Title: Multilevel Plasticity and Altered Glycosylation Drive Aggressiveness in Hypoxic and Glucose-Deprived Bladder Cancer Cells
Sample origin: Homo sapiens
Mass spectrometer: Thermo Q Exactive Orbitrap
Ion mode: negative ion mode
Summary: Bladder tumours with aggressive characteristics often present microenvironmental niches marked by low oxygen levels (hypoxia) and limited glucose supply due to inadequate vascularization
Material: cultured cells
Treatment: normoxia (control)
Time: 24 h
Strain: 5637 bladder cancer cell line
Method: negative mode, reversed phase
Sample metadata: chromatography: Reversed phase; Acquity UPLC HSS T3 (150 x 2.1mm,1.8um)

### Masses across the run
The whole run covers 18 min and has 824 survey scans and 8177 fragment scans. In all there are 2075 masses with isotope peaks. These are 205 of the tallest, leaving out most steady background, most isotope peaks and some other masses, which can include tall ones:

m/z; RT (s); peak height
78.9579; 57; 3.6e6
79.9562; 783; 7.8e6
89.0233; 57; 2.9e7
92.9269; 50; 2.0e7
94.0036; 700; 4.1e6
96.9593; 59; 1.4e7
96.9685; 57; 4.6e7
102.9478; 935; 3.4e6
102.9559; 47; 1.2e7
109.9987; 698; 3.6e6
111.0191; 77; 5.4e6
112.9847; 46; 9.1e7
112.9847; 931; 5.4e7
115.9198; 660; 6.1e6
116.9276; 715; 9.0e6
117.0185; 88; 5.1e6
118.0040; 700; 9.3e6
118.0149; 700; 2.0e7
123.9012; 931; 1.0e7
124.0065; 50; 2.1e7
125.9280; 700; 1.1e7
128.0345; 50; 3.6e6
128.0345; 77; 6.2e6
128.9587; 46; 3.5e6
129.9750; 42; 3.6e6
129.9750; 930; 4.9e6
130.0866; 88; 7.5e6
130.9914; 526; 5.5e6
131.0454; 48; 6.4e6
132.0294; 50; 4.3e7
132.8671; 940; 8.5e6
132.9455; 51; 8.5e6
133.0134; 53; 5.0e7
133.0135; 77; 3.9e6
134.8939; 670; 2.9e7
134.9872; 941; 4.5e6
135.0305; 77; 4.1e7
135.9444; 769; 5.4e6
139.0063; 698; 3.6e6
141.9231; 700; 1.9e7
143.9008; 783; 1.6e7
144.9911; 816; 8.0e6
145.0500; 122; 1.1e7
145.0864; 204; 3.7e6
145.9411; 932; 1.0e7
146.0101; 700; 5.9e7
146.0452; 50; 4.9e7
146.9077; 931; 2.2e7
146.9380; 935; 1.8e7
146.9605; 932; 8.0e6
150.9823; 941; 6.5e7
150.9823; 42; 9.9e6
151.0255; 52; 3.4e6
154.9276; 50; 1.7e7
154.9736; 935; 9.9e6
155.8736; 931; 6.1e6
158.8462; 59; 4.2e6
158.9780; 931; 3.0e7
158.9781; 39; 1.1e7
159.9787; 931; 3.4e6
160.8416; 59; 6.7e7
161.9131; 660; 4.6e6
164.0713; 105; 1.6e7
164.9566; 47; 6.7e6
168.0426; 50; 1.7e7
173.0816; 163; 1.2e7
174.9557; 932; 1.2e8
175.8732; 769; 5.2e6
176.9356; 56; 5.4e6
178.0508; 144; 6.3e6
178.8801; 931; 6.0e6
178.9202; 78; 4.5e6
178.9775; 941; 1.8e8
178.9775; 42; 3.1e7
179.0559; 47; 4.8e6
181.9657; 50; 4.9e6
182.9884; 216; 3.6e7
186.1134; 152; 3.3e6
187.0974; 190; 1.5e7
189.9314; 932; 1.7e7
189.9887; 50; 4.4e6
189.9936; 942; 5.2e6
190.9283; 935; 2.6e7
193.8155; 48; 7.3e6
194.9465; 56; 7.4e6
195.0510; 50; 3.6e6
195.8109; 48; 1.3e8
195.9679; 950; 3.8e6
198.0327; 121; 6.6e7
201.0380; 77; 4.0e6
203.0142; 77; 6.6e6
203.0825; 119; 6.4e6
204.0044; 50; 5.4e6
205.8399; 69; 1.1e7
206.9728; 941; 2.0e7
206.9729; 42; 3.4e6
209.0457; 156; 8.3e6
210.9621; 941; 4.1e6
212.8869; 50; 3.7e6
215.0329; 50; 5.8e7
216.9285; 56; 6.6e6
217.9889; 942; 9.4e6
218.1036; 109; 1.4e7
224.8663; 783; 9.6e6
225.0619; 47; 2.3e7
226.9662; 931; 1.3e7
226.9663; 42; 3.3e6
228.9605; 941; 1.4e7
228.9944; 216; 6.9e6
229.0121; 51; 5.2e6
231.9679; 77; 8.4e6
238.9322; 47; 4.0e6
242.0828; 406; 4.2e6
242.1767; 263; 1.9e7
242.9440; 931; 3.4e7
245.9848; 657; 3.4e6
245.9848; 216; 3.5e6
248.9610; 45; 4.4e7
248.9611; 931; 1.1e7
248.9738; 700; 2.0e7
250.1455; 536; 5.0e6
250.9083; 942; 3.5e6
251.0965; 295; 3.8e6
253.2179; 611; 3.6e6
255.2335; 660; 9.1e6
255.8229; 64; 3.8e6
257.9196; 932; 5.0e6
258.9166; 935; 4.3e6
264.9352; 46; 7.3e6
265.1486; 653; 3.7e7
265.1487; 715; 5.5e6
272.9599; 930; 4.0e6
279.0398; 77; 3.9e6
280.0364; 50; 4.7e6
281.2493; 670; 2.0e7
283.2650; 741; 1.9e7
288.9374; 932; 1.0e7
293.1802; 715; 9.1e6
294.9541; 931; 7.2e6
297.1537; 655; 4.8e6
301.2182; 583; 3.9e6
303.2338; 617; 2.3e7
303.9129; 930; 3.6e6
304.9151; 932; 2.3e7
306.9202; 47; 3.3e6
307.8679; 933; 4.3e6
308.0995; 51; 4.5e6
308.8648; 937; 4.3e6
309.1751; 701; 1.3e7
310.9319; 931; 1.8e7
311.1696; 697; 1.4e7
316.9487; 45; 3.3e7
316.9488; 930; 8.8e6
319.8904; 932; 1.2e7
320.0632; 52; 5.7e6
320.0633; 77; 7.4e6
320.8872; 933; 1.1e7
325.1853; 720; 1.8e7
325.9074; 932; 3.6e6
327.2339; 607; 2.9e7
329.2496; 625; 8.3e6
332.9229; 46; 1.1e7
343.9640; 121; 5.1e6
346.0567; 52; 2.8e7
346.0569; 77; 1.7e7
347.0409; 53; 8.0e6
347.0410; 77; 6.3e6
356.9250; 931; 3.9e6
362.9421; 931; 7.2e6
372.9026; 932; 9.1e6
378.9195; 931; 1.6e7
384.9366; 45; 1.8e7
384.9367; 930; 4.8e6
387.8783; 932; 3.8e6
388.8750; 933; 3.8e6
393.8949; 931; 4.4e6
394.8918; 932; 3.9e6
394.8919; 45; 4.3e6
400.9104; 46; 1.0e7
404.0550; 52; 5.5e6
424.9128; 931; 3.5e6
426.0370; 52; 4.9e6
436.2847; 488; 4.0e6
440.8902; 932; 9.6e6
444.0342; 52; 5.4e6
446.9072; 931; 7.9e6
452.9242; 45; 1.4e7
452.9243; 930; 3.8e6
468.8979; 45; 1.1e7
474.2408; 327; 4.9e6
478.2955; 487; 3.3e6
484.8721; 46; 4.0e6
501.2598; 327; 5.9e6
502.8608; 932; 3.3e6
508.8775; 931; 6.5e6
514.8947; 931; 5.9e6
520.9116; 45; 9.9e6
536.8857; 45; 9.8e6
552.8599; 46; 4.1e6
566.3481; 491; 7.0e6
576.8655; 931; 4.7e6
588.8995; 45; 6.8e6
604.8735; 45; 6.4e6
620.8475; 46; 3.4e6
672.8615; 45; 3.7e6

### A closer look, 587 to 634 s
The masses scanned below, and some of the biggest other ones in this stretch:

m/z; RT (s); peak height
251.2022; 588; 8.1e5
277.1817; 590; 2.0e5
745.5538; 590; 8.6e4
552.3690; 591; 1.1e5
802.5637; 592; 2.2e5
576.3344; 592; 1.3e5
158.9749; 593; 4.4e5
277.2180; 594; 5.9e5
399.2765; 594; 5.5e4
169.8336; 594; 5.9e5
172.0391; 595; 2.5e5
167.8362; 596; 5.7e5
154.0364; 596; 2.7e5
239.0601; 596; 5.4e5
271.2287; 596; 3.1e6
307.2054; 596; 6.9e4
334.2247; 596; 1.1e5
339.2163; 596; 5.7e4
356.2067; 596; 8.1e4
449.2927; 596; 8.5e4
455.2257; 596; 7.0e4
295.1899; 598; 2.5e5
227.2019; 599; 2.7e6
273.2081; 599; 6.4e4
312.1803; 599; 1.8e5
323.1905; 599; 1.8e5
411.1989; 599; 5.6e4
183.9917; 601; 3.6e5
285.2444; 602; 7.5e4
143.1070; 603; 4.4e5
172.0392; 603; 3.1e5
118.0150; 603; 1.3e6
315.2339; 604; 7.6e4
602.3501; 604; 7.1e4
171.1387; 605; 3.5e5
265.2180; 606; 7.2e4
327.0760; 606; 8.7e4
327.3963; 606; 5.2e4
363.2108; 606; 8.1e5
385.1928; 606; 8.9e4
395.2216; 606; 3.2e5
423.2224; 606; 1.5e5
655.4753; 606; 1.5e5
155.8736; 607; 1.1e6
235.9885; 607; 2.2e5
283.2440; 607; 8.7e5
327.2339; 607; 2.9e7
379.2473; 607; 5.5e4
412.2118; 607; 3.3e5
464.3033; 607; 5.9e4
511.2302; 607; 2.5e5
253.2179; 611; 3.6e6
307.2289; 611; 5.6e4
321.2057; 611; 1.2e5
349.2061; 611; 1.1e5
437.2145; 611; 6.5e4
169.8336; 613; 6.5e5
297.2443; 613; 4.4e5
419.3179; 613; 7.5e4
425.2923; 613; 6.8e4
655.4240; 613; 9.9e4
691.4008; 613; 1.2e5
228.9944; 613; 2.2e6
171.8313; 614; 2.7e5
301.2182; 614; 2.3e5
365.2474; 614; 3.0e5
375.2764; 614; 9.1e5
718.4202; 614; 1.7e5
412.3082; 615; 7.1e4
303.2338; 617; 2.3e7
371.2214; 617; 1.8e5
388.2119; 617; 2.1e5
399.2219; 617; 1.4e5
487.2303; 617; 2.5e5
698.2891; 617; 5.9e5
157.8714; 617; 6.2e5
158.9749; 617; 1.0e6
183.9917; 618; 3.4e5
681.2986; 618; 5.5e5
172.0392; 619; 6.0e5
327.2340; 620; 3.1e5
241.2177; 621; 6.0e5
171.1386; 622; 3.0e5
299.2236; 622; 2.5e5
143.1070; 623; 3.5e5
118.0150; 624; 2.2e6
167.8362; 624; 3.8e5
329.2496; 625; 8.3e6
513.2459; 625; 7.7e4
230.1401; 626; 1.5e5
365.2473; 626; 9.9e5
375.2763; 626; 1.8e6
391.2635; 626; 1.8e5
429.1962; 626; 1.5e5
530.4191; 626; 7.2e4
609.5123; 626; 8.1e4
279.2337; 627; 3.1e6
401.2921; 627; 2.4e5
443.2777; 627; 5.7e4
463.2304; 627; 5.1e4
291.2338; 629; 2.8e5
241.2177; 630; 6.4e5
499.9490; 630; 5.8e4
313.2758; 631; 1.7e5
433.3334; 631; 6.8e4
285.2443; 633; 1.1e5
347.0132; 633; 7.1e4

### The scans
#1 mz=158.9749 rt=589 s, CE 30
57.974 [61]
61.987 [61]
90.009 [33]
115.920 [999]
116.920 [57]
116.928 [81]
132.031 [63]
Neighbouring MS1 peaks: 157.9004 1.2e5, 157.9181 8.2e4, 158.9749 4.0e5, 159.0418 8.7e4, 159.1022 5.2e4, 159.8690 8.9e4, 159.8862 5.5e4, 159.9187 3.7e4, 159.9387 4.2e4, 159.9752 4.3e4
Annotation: Likely inorganic or metal-containing ion. Estimated probability 0.80.

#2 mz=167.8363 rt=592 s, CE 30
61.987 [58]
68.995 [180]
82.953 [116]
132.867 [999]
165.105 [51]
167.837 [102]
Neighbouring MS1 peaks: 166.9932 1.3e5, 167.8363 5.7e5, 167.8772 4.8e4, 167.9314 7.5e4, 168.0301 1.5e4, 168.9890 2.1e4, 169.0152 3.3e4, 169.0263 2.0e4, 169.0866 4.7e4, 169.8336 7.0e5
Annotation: Likely inorganic or metal-containing ion. Estimated probability 0.80.

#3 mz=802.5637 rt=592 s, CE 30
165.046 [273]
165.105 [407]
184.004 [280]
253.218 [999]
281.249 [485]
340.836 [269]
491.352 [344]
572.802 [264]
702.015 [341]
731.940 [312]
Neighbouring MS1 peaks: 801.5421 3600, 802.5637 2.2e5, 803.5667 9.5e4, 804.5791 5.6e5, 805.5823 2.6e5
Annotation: Best ion formula, uncertain: C43H81NO10P-.

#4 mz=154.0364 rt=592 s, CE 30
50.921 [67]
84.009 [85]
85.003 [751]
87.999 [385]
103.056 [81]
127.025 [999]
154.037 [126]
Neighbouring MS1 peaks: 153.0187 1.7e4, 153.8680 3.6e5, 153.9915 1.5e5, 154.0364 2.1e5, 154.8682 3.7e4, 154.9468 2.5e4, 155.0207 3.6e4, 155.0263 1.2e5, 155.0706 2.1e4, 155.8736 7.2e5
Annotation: Neutral losses: HCN to 127.025. The spectrum may be mixed.

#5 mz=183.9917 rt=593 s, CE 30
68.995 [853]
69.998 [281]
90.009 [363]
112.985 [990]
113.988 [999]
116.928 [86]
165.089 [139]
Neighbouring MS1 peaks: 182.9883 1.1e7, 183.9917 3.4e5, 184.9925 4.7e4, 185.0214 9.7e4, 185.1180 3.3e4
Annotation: Composition C3HF6O2-; not identified further. The selected precursor is its M+1 isotope peak. Estimated probability 0.95.

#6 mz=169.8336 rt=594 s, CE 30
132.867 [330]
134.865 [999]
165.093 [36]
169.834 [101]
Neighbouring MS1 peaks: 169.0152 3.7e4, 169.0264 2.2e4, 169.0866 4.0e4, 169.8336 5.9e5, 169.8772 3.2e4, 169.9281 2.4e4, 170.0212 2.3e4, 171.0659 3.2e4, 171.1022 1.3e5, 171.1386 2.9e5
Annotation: Likely inorganic or metal-containing ion. This scan alone may not settle the call. Estimated probability 0.78.

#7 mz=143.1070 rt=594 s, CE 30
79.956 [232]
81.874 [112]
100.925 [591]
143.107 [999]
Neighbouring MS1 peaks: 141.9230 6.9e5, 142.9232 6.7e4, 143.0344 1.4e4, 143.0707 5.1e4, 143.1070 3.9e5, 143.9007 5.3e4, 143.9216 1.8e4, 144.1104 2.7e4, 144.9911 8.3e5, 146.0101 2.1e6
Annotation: Likely inorganic or metal-containing ion. This scan alone may not settle the call. Estimated probability 0.78.

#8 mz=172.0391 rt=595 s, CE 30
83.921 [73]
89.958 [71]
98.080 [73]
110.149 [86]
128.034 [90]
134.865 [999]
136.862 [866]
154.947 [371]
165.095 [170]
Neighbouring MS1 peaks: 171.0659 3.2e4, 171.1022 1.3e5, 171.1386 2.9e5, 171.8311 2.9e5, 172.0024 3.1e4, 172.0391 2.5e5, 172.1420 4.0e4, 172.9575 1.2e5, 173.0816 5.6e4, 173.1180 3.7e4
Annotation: Likely inorganic or metal-containing ion. Estimated probability 0.80. The spectrum may be mixed.

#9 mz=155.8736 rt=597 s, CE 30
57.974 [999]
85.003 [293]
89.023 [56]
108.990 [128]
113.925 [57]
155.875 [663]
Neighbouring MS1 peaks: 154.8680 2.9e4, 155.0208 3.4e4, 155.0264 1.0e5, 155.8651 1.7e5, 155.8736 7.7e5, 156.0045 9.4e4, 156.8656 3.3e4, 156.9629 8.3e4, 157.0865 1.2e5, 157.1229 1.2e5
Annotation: Likely inorganic or metal-containing ion. This scan alone may not settle the call. Estimated probability 0.74.

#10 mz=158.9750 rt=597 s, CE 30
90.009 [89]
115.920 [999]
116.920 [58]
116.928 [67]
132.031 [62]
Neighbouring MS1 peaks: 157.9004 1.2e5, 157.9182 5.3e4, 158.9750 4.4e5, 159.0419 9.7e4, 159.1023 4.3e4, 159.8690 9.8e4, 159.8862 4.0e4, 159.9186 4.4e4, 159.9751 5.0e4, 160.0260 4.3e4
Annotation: Likely inorganic or metal-containing ion. Estimated probability 0.80.

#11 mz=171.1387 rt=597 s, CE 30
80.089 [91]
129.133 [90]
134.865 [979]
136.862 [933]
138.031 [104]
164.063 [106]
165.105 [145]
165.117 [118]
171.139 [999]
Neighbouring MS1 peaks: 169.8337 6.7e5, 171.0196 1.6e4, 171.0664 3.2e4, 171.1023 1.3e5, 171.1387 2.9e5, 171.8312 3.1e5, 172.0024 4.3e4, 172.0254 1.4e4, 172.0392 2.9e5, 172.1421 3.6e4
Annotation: Best ion formula, uncertain: C10H19O2-. This scan alone may not settle the call. Some main peaks are unassigned, so the spectrum may be mixed. The spectrum may be mixed.

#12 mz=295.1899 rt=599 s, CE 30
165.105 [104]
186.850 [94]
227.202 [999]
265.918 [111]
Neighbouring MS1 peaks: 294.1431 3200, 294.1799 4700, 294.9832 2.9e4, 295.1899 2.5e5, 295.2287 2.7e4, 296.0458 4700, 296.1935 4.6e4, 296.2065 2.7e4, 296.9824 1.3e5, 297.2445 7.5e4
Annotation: Best ion formula, uncertain: C15H28NaO4-. Another ion of the same compound would help confirm this.

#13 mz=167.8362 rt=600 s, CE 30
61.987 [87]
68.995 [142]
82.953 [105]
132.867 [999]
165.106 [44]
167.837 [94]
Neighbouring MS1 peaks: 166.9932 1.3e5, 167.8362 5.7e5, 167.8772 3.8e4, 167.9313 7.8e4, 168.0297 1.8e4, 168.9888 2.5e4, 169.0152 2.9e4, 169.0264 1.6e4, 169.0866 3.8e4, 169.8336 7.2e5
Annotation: Likely inorganic or metal-containing ion. Estimated probability 0.80.

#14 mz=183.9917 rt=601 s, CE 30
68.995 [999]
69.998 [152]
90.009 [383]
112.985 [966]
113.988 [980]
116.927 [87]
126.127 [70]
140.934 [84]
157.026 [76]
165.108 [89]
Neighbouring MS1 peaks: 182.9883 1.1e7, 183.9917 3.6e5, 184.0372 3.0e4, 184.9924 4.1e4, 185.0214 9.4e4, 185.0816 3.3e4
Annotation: Composition C3HF6O2-; not identified further. The selected precursor is its M+1 isotope peak. Estimated probability 0.92.

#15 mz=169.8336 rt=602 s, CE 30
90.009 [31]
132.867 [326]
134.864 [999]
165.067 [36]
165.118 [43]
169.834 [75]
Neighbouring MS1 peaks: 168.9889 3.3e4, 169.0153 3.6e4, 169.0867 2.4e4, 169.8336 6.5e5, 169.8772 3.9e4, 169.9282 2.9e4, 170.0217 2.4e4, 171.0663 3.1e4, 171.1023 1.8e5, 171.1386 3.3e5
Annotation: Likely inorganic or metal-containing ion. Estimated probability 0.80.

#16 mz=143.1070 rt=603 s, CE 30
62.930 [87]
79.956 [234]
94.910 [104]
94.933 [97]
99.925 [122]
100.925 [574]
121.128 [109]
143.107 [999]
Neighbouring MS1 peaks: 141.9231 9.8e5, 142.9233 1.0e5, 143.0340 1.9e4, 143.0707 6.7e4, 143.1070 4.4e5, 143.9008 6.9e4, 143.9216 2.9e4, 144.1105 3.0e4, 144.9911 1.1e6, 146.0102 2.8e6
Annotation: Likely inorganic or metal-containing ion. This scan alone may not settle the call. Estimated probability 0.78.

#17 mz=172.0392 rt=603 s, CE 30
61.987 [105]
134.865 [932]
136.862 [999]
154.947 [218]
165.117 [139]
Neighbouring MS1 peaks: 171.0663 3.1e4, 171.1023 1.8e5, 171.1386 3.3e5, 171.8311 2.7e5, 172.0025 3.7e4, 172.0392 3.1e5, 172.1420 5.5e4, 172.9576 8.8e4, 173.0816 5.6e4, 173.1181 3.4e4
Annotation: Likely inorganic or metal-containing ion. Estimated probability 0.80. The spectrum may be mixed.

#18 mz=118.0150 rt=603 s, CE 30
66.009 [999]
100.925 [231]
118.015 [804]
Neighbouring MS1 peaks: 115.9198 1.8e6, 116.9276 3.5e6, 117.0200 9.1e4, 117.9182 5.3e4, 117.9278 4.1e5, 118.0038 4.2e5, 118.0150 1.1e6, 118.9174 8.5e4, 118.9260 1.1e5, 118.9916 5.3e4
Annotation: Composition C3H4NO4-; not identified further. This scan alone may not settle the call.

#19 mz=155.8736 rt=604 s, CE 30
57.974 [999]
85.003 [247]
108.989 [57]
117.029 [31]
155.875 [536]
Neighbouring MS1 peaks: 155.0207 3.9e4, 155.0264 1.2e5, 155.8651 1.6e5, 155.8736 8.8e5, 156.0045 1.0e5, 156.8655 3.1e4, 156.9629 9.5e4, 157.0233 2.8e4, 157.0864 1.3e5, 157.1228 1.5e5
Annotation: Likely inorganic or metal-containing ion. This scan alone may not settle the call. Estimated probability 0.74.

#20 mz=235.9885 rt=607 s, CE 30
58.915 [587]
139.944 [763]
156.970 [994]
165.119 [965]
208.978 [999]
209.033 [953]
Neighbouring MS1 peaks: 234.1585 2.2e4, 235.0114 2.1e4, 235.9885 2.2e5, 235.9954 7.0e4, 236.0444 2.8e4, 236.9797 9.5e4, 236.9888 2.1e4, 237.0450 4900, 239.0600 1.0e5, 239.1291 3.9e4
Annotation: Likely inorganic or metal-containing ion. Estimated probability 0.65.

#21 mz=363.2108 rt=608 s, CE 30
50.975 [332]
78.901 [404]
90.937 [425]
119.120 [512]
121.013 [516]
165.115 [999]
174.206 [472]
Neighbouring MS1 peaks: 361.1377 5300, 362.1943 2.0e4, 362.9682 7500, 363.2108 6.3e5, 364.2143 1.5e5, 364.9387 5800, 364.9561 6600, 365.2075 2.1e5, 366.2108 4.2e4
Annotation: Composition C22H32ClO2-; not identified further. Another ion of the same compound would help confirm this. Some main peaks are unassigned, so the spectrum may be mixed.

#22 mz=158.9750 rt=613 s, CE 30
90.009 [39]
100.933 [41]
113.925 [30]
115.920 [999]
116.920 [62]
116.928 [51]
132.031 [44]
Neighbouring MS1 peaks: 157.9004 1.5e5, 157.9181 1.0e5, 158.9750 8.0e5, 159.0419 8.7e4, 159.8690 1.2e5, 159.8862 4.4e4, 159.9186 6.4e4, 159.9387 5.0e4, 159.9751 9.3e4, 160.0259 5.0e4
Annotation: Likely inorganic or metal-containing ion. Estimated probability 0.80.

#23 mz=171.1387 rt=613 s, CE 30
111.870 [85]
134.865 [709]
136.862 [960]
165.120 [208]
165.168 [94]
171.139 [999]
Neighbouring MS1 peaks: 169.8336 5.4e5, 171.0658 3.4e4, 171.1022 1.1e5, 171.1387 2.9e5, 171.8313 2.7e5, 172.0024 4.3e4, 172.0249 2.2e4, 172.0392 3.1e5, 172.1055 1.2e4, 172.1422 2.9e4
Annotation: Best ion formula, uncertain: C10H19O2-. This scan alone may not settle the call. Some main peaks are unassigned, so the spectrum may be mixed. The spectrum may be mixed.

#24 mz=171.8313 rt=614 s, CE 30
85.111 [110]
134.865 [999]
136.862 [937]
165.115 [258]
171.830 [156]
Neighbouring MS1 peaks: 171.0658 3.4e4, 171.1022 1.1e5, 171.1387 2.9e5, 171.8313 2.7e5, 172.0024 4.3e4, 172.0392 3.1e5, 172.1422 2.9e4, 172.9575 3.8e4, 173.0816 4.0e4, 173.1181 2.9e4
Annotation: Likely inorganic or metal-containing ion. Estimated probability 0.65. The spectrum may be mixed.

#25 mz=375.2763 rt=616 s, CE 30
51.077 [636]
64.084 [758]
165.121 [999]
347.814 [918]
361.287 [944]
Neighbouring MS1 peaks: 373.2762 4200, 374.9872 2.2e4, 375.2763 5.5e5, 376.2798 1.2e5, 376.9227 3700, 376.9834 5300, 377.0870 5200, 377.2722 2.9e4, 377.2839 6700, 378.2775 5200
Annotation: Best ion formula, uncertain: C20H39O6-. Some main peaks are unassigned, so the spectrum may be mixed.

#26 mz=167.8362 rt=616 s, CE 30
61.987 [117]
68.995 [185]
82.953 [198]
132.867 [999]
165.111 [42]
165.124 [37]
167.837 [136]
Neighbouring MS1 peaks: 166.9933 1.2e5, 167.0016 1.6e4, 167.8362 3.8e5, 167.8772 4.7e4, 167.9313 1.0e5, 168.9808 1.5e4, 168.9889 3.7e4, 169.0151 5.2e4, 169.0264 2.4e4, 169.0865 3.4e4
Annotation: Likely inorganic or metal-containing ion. Estimated probability 0.80.

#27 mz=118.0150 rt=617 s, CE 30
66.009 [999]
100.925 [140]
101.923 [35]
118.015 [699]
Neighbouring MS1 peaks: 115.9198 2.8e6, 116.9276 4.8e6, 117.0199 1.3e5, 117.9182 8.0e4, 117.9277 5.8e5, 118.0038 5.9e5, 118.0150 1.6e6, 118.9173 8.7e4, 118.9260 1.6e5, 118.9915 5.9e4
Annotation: Composition C3H4NO4-; not identified further. This scan alone may not settle the call.

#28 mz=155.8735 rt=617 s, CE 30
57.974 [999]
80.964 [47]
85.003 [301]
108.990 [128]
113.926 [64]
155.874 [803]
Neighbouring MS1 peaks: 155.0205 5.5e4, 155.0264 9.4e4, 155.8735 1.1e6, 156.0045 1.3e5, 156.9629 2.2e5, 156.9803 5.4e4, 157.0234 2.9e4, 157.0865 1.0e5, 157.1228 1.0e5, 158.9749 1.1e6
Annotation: Likely inorganic or metal-containing ion. This scan alone may not settle the call. Estimated probability 0.68.

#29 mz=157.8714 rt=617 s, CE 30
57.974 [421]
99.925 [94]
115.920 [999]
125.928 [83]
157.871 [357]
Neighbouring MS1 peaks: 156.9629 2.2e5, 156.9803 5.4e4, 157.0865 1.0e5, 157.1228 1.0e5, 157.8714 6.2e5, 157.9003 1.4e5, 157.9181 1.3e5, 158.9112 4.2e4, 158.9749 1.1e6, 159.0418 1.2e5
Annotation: Likely inorganic or metal-containing ion. Estimated probability 0.80.

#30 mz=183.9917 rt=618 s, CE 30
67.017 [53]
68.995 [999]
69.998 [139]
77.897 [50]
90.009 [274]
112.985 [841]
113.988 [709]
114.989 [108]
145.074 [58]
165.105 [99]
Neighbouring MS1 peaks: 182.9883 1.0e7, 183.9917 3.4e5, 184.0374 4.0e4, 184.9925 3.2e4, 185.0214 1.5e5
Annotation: Composition C3HF6O2-; not identified further. Estimated probability 0.94. Class: Organooxygen compounds. The selected precursor is its M+1 isotope peak.

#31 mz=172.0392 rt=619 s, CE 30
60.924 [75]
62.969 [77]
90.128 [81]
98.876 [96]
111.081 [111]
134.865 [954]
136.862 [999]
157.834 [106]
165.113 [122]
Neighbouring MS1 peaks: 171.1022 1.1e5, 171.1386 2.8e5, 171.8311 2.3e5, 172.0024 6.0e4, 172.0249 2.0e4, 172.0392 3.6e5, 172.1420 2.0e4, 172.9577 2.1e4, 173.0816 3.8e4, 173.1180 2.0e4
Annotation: Likely inorganic or metal-containing ion. This scan alone may not settle the call. Estimated probability 0.78.

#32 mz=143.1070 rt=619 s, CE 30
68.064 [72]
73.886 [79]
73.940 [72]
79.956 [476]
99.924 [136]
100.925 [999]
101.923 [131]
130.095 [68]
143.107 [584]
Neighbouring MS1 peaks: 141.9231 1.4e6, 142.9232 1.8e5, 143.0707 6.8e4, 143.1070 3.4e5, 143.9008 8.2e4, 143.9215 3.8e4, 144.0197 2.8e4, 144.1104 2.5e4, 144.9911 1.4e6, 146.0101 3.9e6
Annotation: Likely inorganic or metal-containing ion. Estimated probability 0.80. The spectrum may be mixed.

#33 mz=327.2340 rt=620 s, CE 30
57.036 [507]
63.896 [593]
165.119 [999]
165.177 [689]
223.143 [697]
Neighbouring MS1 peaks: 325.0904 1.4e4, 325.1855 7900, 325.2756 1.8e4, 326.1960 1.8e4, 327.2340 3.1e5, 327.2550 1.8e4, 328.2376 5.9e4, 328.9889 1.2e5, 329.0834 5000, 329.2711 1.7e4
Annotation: Composition C22H31O2-; not identified further. This scan alone may not settle the call. Some main peaks are unassigned, so the spectrum may be mixed.

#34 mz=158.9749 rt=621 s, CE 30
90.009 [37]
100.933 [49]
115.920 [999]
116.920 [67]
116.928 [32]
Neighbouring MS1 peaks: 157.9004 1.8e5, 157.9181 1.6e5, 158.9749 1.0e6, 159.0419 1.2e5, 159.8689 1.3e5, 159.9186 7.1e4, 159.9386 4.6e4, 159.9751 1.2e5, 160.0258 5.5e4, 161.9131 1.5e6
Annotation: Likely inorganic or metal-containing ion. Estimated probability 0.80.

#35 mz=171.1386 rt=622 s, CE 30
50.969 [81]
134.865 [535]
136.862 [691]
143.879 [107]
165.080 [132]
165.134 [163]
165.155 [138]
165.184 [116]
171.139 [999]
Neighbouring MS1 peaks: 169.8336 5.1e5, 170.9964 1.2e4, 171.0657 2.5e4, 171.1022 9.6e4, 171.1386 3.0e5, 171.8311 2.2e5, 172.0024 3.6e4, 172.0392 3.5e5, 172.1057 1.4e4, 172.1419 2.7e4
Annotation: Best ion formula, uncertain: C10H19O2-. This scan alone may not settle the call. Some main peaks are unassigned, so the spectrum may be mixed. The spectrum may be mixed.

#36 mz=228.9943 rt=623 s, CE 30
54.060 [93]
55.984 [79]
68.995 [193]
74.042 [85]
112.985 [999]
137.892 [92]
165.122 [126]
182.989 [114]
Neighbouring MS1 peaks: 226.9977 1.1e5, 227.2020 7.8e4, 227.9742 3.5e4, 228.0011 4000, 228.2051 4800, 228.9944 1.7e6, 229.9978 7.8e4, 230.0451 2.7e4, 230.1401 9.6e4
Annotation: Best ion formula, uncertain: C4H3F6O4-. This scan alone may not settle the call. Estimated probability 0.82.
Assigned peaks:
m/z 68.995 CF3-
m/z 112.985 C2F3O2-

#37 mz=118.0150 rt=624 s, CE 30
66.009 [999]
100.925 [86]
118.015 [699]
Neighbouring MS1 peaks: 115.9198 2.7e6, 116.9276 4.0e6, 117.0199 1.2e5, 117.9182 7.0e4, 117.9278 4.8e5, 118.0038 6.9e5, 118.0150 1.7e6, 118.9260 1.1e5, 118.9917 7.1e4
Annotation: Best ion formula, uncertain: C3H4NO4-. This scan alone may not settle the call.

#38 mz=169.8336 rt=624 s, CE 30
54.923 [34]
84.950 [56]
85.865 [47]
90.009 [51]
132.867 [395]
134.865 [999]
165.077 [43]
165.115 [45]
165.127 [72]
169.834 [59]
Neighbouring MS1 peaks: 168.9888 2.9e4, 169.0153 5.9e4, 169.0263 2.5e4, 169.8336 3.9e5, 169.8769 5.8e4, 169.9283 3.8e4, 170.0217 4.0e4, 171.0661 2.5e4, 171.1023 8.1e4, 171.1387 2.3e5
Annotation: Likely inorganic or metal-containing ion. Estimated probability 0.80.

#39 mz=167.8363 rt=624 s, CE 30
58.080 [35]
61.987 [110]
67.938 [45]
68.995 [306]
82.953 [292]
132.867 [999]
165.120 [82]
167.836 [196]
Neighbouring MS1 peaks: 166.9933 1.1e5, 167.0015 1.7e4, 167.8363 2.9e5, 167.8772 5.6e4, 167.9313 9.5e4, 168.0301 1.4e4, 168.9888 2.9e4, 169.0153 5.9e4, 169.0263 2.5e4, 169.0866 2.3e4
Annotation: Likely inorganic or metal-containing ion. Estimated probability 0.80.

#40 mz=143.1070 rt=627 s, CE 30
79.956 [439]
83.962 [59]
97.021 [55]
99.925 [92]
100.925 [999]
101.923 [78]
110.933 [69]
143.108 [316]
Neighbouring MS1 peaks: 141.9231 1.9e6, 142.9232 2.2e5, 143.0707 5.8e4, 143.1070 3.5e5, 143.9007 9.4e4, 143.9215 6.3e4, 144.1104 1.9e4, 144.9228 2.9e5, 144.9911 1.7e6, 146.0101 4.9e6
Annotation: Likely inorganic or metal-containing ion. Estimated probability 0.80. The spectrum may be mixed.

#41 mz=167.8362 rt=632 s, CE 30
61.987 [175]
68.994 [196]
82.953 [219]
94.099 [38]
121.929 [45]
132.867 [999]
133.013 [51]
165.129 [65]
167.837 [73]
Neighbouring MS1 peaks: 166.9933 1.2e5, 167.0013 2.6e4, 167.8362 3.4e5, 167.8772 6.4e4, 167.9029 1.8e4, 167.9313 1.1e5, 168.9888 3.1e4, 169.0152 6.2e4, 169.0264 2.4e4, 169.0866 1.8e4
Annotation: Likely inorganic or metal-containing ion. Estimated probability 0.80.

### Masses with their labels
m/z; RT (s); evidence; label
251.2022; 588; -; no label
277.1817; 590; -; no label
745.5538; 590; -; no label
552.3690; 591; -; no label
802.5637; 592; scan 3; tentatively C43H81NO10P-
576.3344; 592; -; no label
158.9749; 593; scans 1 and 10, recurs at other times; probably an inorganic or metal-containing ion (perhaps background, or a peak's tail)
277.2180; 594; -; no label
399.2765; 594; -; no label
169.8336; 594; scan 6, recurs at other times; probably an inorganic or metal-containing ion (perhaps background, or a peak's tail)
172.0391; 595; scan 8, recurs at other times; probably an inorganic or metal-containing ion (perhaps background, or a peak's tail)
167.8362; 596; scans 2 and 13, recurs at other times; probably an inorganic or metal-containing ion (perhaps background, or a peak's tail)
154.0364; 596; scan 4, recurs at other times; no label (perhaps background, or a peak's tail)
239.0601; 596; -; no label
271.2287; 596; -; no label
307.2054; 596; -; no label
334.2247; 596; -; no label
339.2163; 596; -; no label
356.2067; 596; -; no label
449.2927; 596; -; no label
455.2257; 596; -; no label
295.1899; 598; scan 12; tentatively C15H28NaO4-
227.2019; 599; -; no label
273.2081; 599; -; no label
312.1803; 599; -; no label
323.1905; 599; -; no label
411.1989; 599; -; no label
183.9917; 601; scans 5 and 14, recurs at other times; perhaps an isotope peak of C3HF6O2- (perhaps background, or a peak's tail)
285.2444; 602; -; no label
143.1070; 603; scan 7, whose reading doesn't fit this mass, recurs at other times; no label (perhaps background, or a peak's tail)
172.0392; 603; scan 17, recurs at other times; probably an inorganic or metal-containing ion (perhaps background, or a peak's tail)
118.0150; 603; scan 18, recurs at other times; probably C3H4NO4- (perhaps background, or a peak's tail)
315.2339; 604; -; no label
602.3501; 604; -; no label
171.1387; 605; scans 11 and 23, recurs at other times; tentatively C10H19O2- (the spectrum may be mixed) (perhaps background, or a peak's tail)
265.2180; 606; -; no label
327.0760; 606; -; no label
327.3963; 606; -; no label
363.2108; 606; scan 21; probably C22H32ClO2- (the spectrum may be mixed), which with 327.2339, 395.2216 and 655.4753 fits [M+Cl]- of C22H32O2
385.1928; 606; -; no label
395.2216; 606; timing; probably [M-H+HCOONa]- of the molecule that gives 363.2108 (C22H32O2)
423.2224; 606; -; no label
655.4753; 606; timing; probably [2M-H]- of the molecule that gives 363.2108 (C22H32O2)
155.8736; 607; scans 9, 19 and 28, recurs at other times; probably an inorganic or metal-containing ion (perhaps background, or a peak's tail)
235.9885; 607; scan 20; probably an inorganic or metal-containing ion
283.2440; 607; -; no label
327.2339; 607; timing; probably [M-H]- of the molecule that gives 363.2108 (C22H32O2)
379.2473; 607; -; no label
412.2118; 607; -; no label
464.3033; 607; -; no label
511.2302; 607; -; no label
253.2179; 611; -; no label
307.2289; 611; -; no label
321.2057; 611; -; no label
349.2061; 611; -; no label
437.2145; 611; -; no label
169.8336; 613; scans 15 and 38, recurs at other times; probably an inorganic or metal-containing ion (perhaps background, or a peak's tail)
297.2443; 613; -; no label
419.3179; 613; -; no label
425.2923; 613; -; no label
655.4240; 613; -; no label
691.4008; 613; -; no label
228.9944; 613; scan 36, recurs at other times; tentatively C4H3F6O4- (perhaps background, or a peak's tail)
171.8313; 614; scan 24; probably an inorganic or metal-containing ion
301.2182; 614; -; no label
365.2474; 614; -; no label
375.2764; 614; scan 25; tentatively C20H39O6- (the spectrum may be mixed)
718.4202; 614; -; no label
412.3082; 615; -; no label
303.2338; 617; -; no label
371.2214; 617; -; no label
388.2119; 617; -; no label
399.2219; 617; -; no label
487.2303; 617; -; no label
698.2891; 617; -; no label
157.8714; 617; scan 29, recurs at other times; probably an inorganic or metal-containing ion (perhaps background, or a peak's tail)
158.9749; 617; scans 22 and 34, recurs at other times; probably an inorganic or metal-containing ion (perhaps background, or a peak's tail)
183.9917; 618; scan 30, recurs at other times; perhaps an isotope peak of C3HF6O2- (perhaps background, or a peak's tail)
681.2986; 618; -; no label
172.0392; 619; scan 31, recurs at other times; probably an inorganic or metal-containing ion (perhaps background, or a peak's tail)
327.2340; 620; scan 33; probably C22H31O2- (the spectrum may be mixed)
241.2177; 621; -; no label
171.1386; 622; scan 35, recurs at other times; tentatively C10H19O2- (the spectrum may be mixed) (perhaps background, or a peak's tail)
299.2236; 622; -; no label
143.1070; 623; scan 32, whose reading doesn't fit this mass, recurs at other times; no label (perhaps background, or a peak's tail)
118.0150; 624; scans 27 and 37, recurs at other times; probably C3H4NO4- (perhaps background, or a peak's tail)
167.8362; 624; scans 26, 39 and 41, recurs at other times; probably an inorganic or metal-containing ion (perhaps background, or a peak's tail)
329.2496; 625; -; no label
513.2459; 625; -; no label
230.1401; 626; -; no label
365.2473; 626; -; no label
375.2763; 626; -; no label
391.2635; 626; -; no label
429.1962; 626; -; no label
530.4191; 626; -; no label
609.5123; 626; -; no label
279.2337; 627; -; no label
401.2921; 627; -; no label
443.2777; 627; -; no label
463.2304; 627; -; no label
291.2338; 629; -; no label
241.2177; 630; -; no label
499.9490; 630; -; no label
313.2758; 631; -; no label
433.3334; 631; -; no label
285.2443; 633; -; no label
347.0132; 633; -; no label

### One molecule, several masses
- At 606 s, 4 masses probably come from one molecule, C22H32O2: 363.2108 [M+Cl]-, 327.2339 [M-H]-, 395.2216 [M-H+HCOONa]- and 655.4753 [2M-H]-.